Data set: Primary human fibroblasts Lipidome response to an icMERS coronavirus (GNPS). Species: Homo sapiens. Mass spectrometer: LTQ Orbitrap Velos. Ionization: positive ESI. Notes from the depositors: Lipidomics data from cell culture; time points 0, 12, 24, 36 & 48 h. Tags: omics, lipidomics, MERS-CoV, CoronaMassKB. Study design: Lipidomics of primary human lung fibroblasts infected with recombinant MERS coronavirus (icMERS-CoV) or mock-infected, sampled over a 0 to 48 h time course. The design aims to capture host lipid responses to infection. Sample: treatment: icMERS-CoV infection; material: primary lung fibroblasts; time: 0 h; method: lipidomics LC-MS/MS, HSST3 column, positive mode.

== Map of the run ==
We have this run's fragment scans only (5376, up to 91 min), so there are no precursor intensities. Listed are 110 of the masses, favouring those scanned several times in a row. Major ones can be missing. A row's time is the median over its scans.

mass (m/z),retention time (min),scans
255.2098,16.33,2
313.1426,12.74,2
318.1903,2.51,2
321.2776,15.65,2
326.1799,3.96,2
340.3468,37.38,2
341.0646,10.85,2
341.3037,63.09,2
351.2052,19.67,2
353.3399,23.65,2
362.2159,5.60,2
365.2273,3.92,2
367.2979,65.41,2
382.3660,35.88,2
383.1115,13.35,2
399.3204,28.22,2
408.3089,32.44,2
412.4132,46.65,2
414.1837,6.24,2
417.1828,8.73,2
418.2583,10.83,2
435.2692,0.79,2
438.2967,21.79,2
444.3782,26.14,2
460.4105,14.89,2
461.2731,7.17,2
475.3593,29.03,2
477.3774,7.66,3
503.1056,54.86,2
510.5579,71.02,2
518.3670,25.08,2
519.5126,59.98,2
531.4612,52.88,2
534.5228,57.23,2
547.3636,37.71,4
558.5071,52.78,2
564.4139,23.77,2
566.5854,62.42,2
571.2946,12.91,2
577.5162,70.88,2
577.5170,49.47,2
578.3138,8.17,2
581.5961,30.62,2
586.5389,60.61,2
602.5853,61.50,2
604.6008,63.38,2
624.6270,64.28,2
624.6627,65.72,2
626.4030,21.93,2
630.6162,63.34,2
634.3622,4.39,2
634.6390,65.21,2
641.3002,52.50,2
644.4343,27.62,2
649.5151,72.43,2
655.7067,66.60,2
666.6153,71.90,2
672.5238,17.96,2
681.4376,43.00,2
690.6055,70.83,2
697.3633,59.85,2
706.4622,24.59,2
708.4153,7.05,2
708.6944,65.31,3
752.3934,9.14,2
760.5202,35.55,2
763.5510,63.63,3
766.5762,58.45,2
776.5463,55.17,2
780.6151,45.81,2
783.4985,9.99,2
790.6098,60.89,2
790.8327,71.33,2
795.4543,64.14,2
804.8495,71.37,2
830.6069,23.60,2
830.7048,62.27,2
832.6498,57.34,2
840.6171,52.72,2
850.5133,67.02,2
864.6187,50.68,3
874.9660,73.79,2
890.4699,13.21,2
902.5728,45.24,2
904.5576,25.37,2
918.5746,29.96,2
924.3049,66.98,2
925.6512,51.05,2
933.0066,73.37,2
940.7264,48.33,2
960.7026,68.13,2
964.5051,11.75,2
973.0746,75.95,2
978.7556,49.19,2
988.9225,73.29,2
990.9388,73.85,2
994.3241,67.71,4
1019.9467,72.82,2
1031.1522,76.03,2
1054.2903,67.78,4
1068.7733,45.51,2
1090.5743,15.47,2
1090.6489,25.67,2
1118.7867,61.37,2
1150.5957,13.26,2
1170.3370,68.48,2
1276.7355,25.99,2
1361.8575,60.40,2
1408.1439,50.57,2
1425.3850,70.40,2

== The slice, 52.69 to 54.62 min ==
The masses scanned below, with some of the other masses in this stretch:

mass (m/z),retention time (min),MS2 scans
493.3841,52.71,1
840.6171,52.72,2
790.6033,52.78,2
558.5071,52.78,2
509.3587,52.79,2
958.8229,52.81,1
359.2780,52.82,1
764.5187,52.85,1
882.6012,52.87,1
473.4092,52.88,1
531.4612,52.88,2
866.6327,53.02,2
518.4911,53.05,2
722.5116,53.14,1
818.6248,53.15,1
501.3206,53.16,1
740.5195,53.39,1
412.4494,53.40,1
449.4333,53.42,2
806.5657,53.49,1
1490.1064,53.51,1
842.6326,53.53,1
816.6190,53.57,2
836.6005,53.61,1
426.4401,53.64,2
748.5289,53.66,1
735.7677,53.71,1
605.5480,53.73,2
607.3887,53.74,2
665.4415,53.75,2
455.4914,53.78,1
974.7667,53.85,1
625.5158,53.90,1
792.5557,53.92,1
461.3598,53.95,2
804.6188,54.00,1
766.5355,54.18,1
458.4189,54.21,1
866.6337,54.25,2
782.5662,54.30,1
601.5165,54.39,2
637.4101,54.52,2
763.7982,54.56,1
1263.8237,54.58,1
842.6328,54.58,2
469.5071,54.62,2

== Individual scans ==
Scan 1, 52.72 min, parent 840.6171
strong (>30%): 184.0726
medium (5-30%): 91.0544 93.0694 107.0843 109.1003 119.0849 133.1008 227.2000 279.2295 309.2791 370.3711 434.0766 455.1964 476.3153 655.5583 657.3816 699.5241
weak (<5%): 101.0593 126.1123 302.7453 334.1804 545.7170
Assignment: By mass alone: 133.1008 C10H13+, 119.0849 C9H11+, 109.1003 C8H13+, 93.0694 C7H9+, 91.0544 C7H7+.

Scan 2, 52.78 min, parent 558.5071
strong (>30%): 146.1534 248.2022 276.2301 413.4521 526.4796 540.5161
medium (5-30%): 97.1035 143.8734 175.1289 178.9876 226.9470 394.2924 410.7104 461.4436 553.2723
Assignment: Tentative composition C33H68NO5+.

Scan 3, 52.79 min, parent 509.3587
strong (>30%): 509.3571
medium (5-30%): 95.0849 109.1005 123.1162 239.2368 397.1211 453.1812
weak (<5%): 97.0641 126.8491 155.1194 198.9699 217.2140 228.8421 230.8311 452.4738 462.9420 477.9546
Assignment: By mass alone: 123.1162 C9H15+, 109.1005 C8H13+, 95.0849 C7H11+.

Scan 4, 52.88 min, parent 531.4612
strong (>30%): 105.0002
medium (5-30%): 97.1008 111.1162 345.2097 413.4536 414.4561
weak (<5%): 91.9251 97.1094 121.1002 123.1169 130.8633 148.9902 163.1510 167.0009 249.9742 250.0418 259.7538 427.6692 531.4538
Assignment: By mass alone: 111.1162 C8H15+, 97.1008 C7H13+.

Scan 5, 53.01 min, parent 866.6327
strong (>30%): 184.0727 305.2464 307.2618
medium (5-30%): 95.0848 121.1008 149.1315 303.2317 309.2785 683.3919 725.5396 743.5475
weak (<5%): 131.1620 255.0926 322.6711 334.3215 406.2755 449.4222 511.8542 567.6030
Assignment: By mass alone: 149.1315 C11H17+, 121.1008 C9H13+, 95.0848 C7H11+.

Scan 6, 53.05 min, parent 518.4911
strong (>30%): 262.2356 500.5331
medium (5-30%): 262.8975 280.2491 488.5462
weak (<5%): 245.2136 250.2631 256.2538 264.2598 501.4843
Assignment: Ion formula C34H64NO2+; adduct and structure open. A better scan would help confirm this. Some main peaks are unassigned, so the spectrum may be mixed.

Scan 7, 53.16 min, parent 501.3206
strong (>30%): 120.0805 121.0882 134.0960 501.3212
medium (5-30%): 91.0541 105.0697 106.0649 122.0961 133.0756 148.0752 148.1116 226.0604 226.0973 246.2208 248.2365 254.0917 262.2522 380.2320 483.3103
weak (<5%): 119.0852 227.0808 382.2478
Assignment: Tentative composition C31H41N4O2+.
Peak formulas, by exact mass:
  501.3212 C31H41N4O2+ precursor
  483.3103 C31H39N4O+ loss of H2O
  382.2478 C23H32N3O2+
  380.2320 C23H30N3O2+
  262.2522 C18H32N+
  254.0917 C14H12N3O2+
  248.2365 C17H30N+
  246.2208 C17H28N+
  227.0808 C13H11N2O2+
  226.0973 C13H12N3O+
  226.0604 C12H8N3O2+
  148.1116 C10H14N+
  148.0752 C9H10NO+
  134.0960 C9H12N+
  133.0756 C8H9N2+
  122.0961 C8H12N+
  121.0882 C8H11N+•
  120.0805 C8H10N+
  119.0852 C9H11+
  106.0649 C7H8N+
  105.0697 C8H9+
  91.0541 C7H7+

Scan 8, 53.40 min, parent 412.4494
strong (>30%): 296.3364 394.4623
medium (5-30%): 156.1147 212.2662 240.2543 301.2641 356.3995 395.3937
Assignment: Ion formula C27H58NO+; adduct and structure open. A better scan would help confirm this.

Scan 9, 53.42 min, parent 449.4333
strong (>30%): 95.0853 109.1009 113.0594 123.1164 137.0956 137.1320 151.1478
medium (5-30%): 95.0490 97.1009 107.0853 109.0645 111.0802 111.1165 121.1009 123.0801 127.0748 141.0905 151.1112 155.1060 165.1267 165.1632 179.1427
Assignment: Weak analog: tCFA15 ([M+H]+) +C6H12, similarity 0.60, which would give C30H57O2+. Formula candidates: C30H57O2+, score 0.90. Under C30H57O2+: peaks explained: 179.1427 C12H19O+, 165.1632 C12H21+, 165.1267 C11H17O+, 155.1060 C9H15O2+, 151.1478 C11H19+, 151.1112 C10H15O+, 141.0905 C8H13O2+, 137.1320 C10H17+, 137.0956 C9H13O+, 127.0748 C7H11O2+, 123.1164 C9H15+, 123.0801 C8H11O+, 121.1009 C9H13+, 113.0594 C6H9O2+, 111.1165 C8H15+, 111.0802 C7H11O+, 109.1009 C8H13+, 109.0645 C7H9O+, 107.0853 C8H11+, 97.1009 C7H13+, 95.0853 C7H11+, 95.0490 C6H7O+.

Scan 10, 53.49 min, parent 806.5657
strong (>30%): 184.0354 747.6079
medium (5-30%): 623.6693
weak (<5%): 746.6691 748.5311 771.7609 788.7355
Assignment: Tentative composition C46H81NO8P+.

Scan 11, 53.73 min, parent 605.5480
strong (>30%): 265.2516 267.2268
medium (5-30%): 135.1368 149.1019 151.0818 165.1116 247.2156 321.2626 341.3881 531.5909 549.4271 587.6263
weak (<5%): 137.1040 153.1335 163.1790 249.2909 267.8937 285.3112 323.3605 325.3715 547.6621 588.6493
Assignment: Tentative composition C39H73O4+.

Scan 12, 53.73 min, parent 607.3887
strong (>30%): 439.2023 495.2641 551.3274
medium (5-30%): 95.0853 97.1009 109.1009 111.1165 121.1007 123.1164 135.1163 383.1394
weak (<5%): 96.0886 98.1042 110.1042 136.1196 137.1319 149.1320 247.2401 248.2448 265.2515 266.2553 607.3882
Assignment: Ion C38H56O4P+, likely [M+H]+ of C38H55O4P; structure open.
Peak formulas, by exact mass:
  607.3882 C38H56O4P+ precursor
  551.3274 C34H48O4P+ loss of C4H8
  495.2641 C30H40O4P+
  439.2023 C26H32O4P+
  383.1394 C22H24O4P+
  265.2515 C18H33O+
  135.1163 C10H15+
  123.1164 C9H15+
  121.1007 C9H13+
  111.1165 C8H15+
  109.1009 C8H13+
  97.1009 C7H13+
  95.0853 C7H11+
Possible structures for C38H55O4P [M+H]+ (probability):
  CC(C)(C)c1ccc(OP(=O)(Oc2ccc(C(C)(C)C)cc2C(C)(C)C)Oc2ccc(C(C)(C)C)cc2C(C)(C)C)cc1 (in silico) 0.15
  (2-tert-butylphenyl) bis(2,4-ditert-butylphenyl) phosphate, CC(C)(C)c1ccc(OP(=O)(Oc2ccccc2C(C)(C)C)Oc2ccc(C(C)(C)C)cc2C(C)(C)C)c(C(C)(C)C)c1 0.06
  something else 0.79

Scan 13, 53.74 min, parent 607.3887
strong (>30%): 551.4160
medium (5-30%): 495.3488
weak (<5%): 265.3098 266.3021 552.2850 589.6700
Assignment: Tentative composition C38H56O4P+. A better scan would help confirm this. Some main peaks are unassigned, so the spectrum may be mixed.

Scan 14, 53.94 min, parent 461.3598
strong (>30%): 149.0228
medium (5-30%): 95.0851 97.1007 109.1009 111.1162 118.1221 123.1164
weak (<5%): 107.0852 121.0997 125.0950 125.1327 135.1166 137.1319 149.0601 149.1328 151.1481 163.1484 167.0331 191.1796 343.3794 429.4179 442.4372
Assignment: Ion C29H49O4+, likely [M+H]+ of C29H48O4; structure open. Class: Benzene and substituted derivatives.
Peak formulas, by exact mass:
  149.0601 C9H9O2+
  149.0228 C8H5O3+
  137.1319 C10H17+
  123.1164 C9H15+
  111.1162 C8H15+
  109.1009 C8H13+
  97.1007 C7H13+
  95.0851 C7H11+
Possible structures for C29H48O4 [M+H]+ (probability):
  1-O-decyl 2-O-undecyl benzene-1,2-dicarboxylate, CCCCCCCCCCCOC(=O)c1ccccc1C(=O)OCCCCCCCCCC 0.19
  2-henicosoxycarbonylbenzoic acid, CCCCCCCCCCCCCCCCCCCCCOC(=O)c1ccccc1C(=O)O 0.07
  1-O-decyl 2-O-(9-methyldecyl) benzene-1,2-dicarboxylate, CCCCCCCCCCOC(=O)c1ccccc1C(=O)OCCCCCCCCC(C)C 0.03
  something else 0.71

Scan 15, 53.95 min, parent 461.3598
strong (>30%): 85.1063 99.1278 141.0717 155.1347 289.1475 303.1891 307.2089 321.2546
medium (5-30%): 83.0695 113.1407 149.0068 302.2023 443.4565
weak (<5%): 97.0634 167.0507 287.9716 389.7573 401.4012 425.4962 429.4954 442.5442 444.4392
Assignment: Ion formula C29H49O4+; adduct and structure open. A better scan would help confirm this. Some main peaks are unassigned, so the spectrum may be mixed.

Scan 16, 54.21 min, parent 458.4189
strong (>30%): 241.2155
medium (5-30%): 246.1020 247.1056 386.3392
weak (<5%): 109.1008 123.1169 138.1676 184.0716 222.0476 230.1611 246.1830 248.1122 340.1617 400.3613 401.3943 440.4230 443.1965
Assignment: Ion C27H56NO4+, likely [M+NH4]+ of C27H52O4; structure open. Class: Fatty Acyls.
Peak formulas, by exact mass:
  241.2155 C15H29O2+

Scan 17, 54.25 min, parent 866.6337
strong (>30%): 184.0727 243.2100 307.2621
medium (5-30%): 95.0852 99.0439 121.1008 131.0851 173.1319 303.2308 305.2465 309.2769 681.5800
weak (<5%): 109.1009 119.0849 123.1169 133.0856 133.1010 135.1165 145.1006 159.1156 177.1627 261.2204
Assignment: By mass alone: 173.1319 C13H17+, 131.0851 C10H11+, 121.1008 C9H13+, 99.0439 C5H7O2+, 95.0852 C7H11+.

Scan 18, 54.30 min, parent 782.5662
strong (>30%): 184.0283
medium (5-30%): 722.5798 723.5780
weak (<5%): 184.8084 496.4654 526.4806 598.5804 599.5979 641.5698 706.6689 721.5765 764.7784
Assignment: Probably PC 36:4, C44H80NO8P, as [M+H]+.
Peak formulas, by exact mass:
  184.0283 C8H9O3P+•

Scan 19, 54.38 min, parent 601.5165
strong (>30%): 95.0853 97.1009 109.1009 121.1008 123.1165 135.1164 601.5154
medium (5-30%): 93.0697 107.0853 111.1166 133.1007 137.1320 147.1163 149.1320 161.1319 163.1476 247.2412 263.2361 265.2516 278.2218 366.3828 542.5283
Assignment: Ion C39H69O4+, likely [M+H-H2O]+ of C39H70O5; structure open.
Peak formulas, by exact mass:
  601.5154 C39H69O4+ precursor
  265.2516 C18H33O+
  263.2361 C18H31O+
  247.2412 C18H31+
  163.1476 C12H19+
  161.1319 C12H17+
  149.1320 C11H17+
  147.1163 C11H15+
  137.1320 C10H17+
  135.1164 C10H15+
  133.1007 C10H13+
  123.1165 C9H15+
  121.1008 C9H13+
  111.1166 C8H15+
  109.1009 C8H13+
  107.0853 C8H11+
  97.1009 C7H13+
  95.0853 C7H11+
  93.0697 C7H9+

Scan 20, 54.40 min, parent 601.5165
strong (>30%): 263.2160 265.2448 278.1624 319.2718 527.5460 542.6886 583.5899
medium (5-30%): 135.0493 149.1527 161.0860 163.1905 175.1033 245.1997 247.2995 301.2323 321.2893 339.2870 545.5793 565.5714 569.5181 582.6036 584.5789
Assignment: Tentative composition C39H69O4+. Some main peaks are unassigned, so the spectrum may be mixed.

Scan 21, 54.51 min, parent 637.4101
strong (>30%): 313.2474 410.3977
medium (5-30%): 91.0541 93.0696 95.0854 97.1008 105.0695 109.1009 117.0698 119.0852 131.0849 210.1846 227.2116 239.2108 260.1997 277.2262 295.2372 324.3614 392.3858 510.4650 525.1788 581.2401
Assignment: By mass alone: 131.0849 C10H11+, 119.0852 C9H11+, 117.0698 C9H9+, 109.1009 C8H13+, 105.0695 C8H9+, 97.1008 C7H13+, 95.0854 C7H11+, 93.0696 C7H9+, 91.0541 C7H7+.

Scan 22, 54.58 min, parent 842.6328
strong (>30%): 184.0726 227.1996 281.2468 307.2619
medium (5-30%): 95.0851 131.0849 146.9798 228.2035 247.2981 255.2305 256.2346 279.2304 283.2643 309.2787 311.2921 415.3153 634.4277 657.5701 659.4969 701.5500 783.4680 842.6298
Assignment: By mass alone: 131.0849 C10H11+, 95.0851 C7H11+.

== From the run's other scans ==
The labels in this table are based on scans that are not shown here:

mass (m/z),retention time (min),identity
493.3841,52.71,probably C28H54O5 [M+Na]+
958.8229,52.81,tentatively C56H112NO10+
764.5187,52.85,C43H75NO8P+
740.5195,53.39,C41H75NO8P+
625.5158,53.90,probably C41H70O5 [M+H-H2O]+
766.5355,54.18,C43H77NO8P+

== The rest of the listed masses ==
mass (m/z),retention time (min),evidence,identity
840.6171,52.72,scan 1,unlabelled
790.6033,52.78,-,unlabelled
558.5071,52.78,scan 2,tentatively C33H68NO5+
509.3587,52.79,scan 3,unlabelled
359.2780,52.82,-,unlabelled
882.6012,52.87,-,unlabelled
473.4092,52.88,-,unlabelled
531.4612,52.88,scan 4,unlabelled
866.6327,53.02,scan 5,unlabelled
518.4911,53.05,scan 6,probably C34H64NO2+ (the spectrum may be mixed)
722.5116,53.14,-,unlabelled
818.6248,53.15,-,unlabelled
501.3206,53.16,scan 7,tentatively C31H41N4O2+
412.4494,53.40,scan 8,probably C27H58NO+
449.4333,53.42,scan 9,unlabelled
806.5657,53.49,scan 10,tentatively C46H81NO8P+
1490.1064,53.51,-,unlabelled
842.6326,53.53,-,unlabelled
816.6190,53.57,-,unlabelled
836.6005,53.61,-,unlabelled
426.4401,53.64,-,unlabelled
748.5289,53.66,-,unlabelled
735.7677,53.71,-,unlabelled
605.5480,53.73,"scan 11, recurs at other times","tentatively C39H73O4+ (perhaps background, or a peak's tail)"
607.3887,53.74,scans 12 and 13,probably C38H55O4P [M+H]+
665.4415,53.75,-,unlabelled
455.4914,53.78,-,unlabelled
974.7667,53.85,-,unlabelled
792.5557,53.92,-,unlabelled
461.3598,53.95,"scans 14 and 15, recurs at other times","probably C29H48O4 [M+H]+ (perhaps background, or a peak's tail)"
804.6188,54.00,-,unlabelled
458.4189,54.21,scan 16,probably C27H52O4 [M+NH4]+
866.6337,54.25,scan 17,unlabelled
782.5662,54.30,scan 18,"likely PC 36:4, C44H80NO8P [M+H]+"
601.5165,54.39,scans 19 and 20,probably C39H70O5 [M+H-H2O]+
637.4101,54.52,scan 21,unlabelled
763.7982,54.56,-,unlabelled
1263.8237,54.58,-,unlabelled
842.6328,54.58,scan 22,unlabelled
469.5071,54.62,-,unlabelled